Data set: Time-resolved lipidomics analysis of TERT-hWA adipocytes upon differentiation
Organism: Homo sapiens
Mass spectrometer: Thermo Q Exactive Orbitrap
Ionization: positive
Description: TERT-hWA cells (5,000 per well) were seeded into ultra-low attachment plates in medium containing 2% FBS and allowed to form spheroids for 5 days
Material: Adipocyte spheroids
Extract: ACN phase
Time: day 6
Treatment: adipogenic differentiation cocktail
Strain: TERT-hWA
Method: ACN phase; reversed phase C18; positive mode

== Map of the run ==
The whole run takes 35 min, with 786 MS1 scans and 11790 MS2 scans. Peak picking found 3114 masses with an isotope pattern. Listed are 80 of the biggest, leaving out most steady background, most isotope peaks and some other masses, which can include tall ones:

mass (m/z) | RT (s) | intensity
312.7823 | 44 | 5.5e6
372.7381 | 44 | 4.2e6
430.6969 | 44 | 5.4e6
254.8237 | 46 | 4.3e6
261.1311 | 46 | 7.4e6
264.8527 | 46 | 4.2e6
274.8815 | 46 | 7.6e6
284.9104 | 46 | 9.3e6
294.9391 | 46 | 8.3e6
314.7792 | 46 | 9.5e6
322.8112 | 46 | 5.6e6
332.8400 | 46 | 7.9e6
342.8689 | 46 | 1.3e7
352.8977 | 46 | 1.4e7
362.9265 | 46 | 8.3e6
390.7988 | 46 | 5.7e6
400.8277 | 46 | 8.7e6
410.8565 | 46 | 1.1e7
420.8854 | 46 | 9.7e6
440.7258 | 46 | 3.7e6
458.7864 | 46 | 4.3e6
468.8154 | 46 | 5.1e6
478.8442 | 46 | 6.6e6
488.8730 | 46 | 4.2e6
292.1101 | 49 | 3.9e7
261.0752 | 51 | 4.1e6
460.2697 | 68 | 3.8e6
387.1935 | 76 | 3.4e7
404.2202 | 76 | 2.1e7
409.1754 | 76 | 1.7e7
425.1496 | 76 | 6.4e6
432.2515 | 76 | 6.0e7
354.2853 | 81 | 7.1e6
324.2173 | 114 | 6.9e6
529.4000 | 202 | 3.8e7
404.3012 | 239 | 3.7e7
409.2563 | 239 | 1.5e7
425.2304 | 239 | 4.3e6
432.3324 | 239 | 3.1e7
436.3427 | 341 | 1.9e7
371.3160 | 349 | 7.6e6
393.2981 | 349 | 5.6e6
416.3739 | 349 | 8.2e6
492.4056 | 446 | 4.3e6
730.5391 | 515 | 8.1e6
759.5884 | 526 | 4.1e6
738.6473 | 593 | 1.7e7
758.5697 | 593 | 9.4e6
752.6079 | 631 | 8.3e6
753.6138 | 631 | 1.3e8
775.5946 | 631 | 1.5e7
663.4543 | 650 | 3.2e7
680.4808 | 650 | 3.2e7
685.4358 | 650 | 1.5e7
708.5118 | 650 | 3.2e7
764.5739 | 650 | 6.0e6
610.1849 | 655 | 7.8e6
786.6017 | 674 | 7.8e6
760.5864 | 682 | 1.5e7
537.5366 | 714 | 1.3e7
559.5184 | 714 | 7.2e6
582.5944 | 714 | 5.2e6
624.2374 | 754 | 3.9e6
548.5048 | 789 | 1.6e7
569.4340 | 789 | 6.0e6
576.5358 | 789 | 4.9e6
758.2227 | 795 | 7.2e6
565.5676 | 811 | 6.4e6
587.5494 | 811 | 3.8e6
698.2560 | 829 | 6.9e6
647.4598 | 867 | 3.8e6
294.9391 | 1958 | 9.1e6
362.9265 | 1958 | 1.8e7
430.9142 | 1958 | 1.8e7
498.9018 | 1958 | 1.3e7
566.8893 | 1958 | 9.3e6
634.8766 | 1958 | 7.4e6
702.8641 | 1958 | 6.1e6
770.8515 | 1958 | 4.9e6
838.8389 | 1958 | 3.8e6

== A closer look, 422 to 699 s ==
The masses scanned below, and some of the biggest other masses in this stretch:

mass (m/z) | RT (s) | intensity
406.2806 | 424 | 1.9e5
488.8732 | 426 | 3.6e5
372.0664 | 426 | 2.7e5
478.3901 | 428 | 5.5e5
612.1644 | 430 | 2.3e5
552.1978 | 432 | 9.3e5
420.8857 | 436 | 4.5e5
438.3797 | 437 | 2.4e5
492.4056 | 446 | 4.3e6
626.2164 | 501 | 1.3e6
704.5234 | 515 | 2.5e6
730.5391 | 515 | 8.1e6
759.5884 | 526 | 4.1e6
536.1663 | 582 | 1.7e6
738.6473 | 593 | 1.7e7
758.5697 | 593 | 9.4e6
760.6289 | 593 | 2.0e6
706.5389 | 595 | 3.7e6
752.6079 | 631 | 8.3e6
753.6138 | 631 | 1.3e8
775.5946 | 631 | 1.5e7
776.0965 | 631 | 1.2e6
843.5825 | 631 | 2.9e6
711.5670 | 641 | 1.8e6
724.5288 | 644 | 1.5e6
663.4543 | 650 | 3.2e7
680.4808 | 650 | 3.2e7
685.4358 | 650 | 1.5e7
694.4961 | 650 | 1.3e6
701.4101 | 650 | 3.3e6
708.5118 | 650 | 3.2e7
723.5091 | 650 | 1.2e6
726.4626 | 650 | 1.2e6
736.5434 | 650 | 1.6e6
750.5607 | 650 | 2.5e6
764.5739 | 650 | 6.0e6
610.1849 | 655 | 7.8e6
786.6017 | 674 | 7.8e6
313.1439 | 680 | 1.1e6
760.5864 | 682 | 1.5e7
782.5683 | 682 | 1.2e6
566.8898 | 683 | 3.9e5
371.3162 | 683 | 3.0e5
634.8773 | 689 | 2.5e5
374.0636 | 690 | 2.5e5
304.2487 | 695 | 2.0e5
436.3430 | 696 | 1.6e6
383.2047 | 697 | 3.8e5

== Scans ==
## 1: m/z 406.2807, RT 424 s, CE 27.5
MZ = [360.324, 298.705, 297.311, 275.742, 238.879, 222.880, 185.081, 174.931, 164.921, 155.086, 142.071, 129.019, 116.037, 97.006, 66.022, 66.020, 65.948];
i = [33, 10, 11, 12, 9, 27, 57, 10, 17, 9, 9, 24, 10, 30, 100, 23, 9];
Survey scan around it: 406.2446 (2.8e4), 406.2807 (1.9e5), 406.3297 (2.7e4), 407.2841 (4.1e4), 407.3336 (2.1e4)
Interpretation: Tentative composition C20H40NO7+. The call may need more than this one scan. Some main peaks are unassigned, so the spectrum may be mixed.

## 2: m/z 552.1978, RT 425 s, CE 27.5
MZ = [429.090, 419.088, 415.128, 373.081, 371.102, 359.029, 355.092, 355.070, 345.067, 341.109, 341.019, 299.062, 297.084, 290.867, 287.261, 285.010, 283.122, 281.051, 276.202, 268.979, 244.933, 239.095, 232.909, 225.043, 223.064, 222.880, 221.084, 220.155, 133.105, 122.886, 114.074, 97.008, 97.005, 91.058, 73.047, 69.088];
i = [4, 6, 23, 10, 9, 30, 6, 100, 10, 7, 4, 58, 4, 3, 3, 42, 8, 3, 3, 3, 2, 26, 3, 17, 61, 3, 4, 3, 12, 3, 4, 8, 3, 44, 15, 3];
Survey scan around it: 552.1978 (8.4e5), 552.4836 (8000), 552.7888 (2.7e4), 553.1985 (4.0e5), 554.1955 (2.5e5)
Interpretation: Reads as siloxane background ion. Estimated probability 0.95.

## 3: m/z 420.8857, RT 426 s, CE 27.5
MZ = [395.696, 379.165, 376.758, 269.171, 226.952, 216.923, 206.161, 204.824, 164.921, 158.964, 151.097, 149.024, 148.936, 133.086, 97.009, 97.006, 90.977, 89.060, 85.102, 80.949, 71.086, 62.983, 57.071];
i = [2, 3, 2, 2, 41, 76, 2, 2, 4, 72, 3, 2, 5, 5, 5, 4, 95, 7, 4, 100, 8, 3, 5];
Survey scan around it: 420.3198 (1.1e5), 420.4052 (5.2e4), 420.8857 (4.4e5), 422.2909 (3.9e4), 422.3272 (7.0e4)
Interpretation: Reads as inorganic or metal-containing ion. Estimated probability 0.80.

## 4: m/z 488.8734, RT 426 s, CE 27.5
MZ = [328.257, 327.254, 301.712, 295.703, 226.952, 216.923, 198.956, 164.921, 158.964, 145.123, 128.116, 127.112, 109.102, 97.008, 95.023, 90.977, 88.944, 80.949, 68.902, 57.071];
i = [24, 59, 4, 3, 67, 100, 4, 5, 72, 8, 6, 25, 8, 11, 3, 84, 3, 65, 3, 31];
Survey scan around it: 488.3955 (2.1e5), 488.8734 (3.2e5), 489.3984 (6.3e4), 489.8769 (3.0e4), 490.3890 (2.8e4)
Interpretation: Reads as inorganic or metal-containing ion. Estimated probability 0.80.

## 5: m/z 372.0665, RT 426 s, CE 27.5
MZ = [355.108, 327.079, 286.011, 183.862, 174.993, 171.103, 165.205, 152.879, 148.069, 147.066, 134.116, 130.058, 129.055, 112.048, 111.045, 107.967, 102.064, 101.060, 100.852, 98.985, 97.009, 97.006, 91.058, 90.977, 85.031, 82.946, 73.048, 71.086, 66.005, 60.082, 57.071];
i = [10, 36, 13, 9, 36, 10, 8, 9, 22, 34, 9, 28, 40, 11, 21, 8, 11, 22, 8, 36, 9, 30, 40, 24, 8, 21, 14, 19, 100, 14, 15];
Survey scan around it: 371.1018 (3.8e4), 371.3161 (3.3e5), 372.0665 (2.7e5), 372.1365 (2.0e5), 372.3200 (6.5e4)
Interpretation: Fragments with one fitting formula: 147.066 C6H11O4+, 129.055 C6H9O3+, 111.045 C6H7O2+, 101.060 C5H9O2+. The spectrum may be mixed.

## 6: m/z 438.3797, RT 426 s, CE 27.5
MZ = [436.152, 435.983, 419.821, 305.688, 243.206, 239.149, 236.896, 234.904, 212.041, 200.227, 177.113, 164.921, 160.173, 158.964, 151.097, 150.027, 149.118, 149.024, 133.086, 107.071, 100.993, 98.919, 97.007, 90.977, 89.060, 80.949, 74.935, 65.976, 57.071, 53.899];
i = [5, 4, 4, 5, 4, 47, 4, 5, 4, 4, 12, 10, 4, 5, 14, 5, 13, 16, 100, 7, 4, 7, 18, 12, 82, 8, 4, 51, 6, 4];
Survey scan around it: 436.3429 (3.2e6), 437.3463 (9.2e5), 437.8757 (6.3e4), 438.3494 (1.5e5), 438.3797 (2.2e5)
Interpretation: Ion C23H52NO6+, likely [M+NH4]+ of C23H48O6; structure open. Estimated probability 0.83. Class: Organooxygen compounds.
Peaks: 57.071: C4H9+ | 107.071: C4H11O3+ | 149.118: C7H17O3+ | 151.097: C6H15O4+ | 239.149: C10H23O6+
Ranked candidates for C23H48O6 [M+NH4]+: 2-[2-[2-[2-(2-tridecoxyethoxy)ethoxy]ethoxy]ethoxy]ethanol, CCCCCCCCCCCCCOCCOCCOCCOCCOCCO (0.13) | CCCCCCCCCCCC(C)OCCOCCOCCOCCOCCO (in silico) (0.08) | CCCCCCCC(CCCCC)OCCOCCOCCOCCOCCO (0.03) | not listed (0.76)

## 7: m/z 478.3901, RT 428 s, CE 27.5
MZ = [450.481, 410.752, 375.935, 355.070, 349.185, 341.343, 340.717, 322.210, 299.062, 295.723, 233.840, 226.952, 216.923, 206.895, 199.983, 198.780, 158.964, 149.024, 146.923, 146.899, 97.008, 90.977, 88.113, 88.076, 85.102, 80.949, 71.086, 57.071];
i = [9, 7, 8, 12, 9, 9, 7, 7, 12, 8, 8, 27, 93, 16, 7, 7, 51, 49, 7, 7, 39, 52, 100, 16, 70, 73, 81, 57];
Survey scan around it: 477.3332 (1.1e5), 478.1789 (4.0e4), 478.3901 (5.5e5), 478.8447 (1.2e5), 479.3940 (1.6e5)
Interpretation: Tentative composition C29H52NO4+. A better scan would help confirm this. Some main peaks are unassigned, so the spectrum may be mixed.

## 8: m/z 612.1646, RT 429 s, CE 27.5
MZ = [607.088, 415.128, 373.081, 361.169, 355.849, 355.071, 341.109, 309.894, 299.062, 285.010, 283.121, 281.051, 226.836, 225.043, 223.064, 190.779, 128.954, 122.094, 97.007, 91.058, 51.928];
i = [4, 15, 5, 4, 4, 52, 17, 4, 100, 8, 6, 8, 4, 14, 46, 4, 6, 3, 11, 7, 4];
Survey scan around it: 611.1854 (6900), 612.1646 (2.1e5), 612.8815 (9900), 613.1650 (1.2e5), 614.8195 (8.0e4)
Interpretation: Reads as siloxane background ion. Estimated probability 0.95.

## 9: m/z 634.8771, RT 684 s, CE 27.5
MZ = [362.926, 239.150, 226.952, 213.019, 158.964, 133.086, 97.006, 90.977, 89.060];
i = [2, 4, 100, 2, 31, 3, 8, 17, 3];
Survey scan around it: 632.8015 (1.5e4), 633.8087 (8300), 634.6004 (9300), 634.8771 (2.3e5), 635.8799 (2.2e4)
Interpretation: Reads as salt cluster ion. Estimated probability 0.80.

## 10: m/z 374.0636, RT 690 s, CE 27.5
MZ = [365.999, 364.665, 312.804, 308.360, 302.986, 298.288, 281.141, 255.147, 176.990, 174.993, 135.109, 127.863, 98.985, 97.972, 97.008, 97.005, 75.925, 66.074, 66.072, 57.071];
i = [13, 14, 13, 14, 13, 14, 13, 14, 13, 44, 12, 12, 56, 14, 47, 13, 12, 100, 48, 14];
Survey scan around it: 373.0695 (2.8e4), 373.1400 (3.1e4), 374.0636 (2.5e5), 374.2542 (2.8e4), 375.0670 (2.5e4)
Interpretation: Reads as inorganic or metal-containing ion. A better scan would help confirm this. Estimated probability 0.78.

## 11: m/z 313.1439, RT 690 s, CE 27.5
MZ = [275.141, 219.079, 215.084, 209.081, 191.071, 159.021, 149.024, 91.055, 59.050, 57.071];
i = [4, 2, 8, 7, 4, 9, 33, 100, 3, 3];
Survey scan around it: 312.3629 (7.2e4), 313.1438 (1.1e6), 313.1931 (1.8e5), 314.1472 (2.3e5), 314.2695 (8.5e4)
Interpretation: [M+H]+ of C19H20O4; probably Benzyl butyl phthalate, CCCCOC(=O)c1ccccc1C(=O)OCc1ccccc1 or a near isomer. Estimated probability 0.83. Class: Benzene and substituted derivatives.
Peaks: 91.055: C7H7+ | 149.024: C8H5O3+ | 209.081: C11H13O4+

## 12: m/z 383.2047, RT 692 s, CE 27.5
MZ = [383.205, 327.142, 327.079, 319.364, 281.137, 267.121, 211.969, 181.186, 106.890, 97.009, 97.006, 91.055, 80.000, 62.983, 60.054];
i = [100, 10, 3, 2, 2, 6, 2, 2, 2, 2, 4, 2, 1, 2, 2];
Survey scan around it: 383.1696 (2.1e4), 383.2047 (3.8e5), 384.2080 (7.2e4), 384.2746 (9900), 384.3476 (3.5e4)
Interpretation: [M+Na]+ of C18H32O7; best candidate, uncertain: Tributyl citrate, CCCCOC(=O)CC(O)(CC(=O)OCCCC)C(=O)OCCCC. Estimated probability 0.61. Class: Carboxylic acids and derivatives.
Peaks: 91.055: C7H7+ | 267.121: C12H20NaO5+ | 281.137: C13H22NaO5+ | 327.142: C14H24NaO7+ (loss of C4H8) | 383.205: C18H32NaO7+ (precursor)
Ranked candidates for C18H32O7 [M+Na]+: Tributyl citrate, CCCCOC(=O)CC(O)(CC(=O)OCCCC)C(=O)OCCCC (0.61) | tris(2-methylpropyl) 2-hydroxypropane-1,2,3-tricarboxylate, CC(C)COC(=O)CC(O)(CC(=O)OCC(C)C)C(=O)OCC(C)C (0.07) | not listed (0.32)

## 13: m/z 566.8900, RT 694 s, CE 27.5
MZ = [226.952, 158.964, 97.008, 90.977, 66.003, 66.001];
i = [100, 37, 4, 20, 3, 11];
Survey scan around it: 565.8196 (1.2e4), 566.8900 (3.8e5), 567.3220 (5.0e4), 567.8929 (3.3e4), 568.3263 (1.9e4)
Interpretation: Reads as salt cluster ion. Estimated probability 0.80.

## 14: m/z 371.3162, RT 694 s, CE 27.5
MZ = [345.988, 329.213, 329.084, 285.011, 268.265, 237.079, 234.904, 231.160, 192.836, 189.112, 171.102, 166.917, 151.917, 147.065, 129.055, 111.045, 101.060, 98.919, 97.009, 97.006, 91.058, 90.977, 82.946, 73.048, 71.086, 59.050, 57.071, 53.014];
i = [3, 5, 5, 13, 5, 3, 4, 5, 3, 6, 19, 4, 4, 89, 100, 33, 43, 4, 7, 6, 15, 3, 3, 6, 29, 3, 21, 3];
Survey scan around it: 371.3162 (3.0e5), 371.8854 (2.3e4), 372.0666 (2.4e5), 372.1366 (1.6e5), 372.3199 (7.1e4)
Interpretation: Likely Di(2-ethylhexyl) adipate, CCCCC(CC)COC(=O)CCCCC(=O)OCC(CC)CCCC (C22H42O4, [M+H]+). Estimated probability 0.85. Class: Fatty Acyls.
Peaks: 57.071: C4H9+ | 71.086: C5H11+ | 101.060: C5H9O2+ | 111.045: C6H7O2+ | 129.055: C6H9O3+ | 147.065: C6H11O4+ | 171.102: C9H15O3+ | 189.112: C9H17O4+ | 231.160: C12H23O4+
Ranked candidates for C22H42O4 [M+H]+: Di(2-ethylhexyl) adipate, CCCCC(CC)COC(=O)CCCCC(=O)OCC(CC)CCCC (0.85) | not listed (0.15)

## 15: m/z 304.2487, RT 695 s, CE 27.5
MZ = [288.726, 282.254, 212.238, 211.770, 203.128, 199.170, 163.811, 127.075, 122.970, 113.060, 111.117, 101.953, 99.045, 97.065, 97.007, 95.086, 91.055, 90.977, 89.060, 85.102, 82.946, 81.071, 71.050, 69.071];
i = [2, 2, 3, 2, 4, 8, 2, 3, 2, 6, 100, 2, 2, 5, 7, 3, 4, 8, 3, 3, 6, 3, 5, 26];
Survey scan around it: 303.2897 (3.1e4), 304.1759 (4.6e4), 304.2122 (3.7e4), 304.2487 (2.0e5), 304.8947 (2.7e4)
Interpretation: Likely 2,2,4-Trimethyl-1,3-pentadienol diisobutyrate, CC(C)C(=O)OCC(C)(C)C(OC(=O)C(C)C)C(C)C (C16H30O4, [M+NH4]+). Estimated probability 0.86. Class: Carboxylic acids and derivatives.
Peaks: 69.071: C5H9+ | 71.050: C4H7O+ | 91.055: C7H7+ | 97.065: C6H9O+ | 111.117: C8H15+ | 113.060: C6H9O2+ | 199.170: C12H23O2+
Ranked candidates for C16H30O4 [M+NH4]+: 2,2,4-Trimethyl-1,3-pentadienol diisobutyrate, CC(C)C(=O)OCC(C)(C)C(OC(=O)C(C)C)C(C)C (0.86) | (3-butanoyloxy-2,2,4-trimethylpentyl) butanoate, CCCC(=O)OCC(C)(C)C(OC(=O)CCC)C(C)C (0.04) | not listed (0.10)

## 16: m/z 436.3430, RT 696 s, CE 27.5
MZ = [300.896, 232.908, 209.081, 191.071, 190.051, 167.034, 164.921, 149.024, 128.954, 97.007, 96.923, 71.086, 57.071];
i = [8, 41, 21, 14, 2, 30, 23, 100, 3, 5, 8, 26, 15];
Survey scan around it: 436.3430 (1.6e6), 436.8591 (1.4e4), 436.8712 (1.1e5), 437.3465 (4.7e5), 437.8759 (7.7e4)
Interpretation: [M+NH4]+ of C26H42O4; a weak lead is Diisononyl phthalate, CC(C)CCCCCCOC(=O)c1ccccc1C(=O)OCCCCCCC(C)C or something close to it. Estimated probability 0.68. Class: Benzene and substituted derivatives.
Peaks: 57.071: C4H9+ | 71.086: C5H11+ | 149.024: C8H5O3+ | 167.034: C8H7O4+ | 191.071: C11H11O3+ | 209.081: C11H13O4+
Ranked candidates for C26H42O4 [M+NH4]+: Diisononyl phthalate, CC(C)CCCCCCOC(=O)c1ccccc1C(=O)OCCCCCCC(C)C (0.27) | 3-O-pentadecyl 1-O-propyl benzene-1,3-dicarboxylate, CCCCCCCCCCCCCCCOC(=O)c1cccc(C(=O)OCCC)c1 (0.03) | Dinonyl phthalate, CCCCCCCCCOC(=O)c1ccccc1C(=O)OCCCCCCCCC (0.03) | Octyl decyl phthalate, CCCCCCCCCCOC(=O)c1ccccc1C(=O)OCCCCCCCC (0.03) | not listed (0.64)

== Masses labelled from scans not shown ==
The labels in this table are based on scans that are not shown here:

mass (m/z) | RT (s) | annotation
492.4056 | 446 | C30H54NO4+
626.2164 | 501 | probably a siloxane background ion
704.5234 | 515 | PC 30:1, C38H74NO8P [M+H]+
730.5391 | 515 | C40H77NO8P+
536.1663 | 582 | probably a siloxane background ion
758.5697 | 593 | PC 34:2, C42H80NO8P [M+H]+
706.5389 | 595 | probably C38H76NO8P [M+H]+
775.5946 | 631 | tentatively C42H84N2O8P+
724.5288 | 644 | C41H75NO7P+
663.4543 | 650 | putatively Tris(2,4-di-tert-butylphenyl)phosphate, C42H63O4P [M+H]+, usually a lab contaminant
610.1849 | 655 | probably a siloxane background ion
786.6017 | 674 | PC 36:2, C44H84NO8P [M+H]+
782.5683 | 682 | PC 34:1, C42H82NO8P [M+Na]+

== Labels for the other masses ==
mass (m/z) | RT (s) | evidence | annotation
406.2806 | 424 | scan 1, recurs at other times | tentatively C20H40NO7+ (the spectrum may be mixed) (perhaps background, or a peak's tail)
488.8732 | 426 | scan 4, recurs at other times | probably an inorganic or metal-containing ion (perhaps background, or a peak's tail)
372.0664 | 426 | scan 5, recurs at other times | unlabelled (perhaps background, or a peak's tail)
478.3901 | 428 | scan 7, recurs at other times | tentatively C29H52NO4+ (the spectrum may be mixed) (perhaps background, or a peak's tail)
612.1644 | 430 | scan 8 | probably a siloxane background ion
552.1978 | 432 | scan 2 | probably a siloxane background ion
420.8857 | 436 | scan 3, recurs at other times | probably an inorganic or metal-containing ion (perhaps background, or a peak's tail)
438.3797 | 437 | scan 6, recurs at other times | probably C23H48O6 [M+NH4]+ (perhaps background, or a peak's tail)
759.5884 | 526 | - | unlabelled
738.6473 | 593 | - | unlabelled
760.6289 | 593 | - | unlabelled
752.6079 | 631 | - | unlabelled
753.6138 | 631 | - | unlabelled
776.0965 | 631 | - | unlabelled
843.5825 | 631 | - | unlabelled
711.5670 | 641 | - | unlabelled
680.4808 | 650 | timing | probably [M+NH4]+ of the molecule that gives 663.4543 (putatively Tris(2,4-di-tert-butylphenyl)phosphate), usually a lab contaminant
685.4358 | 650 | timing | probably [M+Na]+ of the molecule that gives 663.4543 (putatively Tris(2,4-di-tert-butylphenyl)phosphate), usually a lab contaminant
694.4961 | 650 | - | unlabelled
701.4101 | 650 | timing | probably [M+K]+ of the molecule that gives 663.4543 (putatively Tris(2,4-di-tert-butylphenyl)phosphate), usually a lab contaminant
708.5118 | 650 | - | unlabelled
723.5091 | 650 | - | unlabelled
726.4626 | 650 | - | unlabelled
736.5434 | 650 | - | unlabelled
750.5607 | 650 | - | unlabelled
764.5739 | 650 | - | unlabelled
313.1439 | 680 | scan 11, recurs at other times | likely Benzyl butyl phthalate or an isomer, C19H20O4 [M+H]+, usually a lab contaminant (perhaps background, or a peak's tail)
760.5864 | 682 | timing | probably [M+H]+ of the molecule that gives 782.5683 (PC 34:1)
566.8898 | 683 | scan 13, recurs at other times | probably a salt cluster ion (perhaps background, or a peak's tail)
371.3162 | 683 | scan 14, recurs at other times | likely Di(2-ethylhexyl) adipate, C22H42O4 [M+H]+, usually a lab contaminant (perhaps background, or a peak's tail)
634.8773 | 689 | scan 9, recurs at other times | probably a salt cluster ion (perhaps background, or a peak's tail)
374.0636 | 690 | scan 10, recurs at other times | probably an inorganic or metal-containing ion (perhaps background, or a peak's tail)
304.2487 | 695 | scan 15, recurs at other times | likely 2,2,4-Trimethyl-1,3-pentadienol diisobutyrate, C16H30O4 [M+NH4]+, usually a lab contaminant (perhaps background, or a peak's tail)
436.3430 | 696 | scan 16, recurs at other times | tentatively Diisononyl phthalate or an isomer, C26H42O4 [M+NH4]+, usually a lab contaminant (perhaps background, or a peak's tail)
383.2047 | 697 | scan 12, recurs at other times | tentatively Tributyl citrate, C18H32O7 [M+Na]+, usually a lab contaminant (perhaps background, or a peak's tail)

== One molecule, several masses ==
- At 650 s, 4 masses probably come from one molecule, putatively Tris(2,4-di-tert-butylphenyl)phosphate (C42H63O4P), usually a lab contaminant: 663.4543 [M+H]+, 685.4358 [M+Na]+, 680.4808 [M+NH4]+ and 701.4101 [M+K]+.
- At 682 s, 2 masses probably come from one molecule, PC 34:1 (C42H82NO8P): 782.5683 [M+Na]+ and 760.5864 [M+H]+.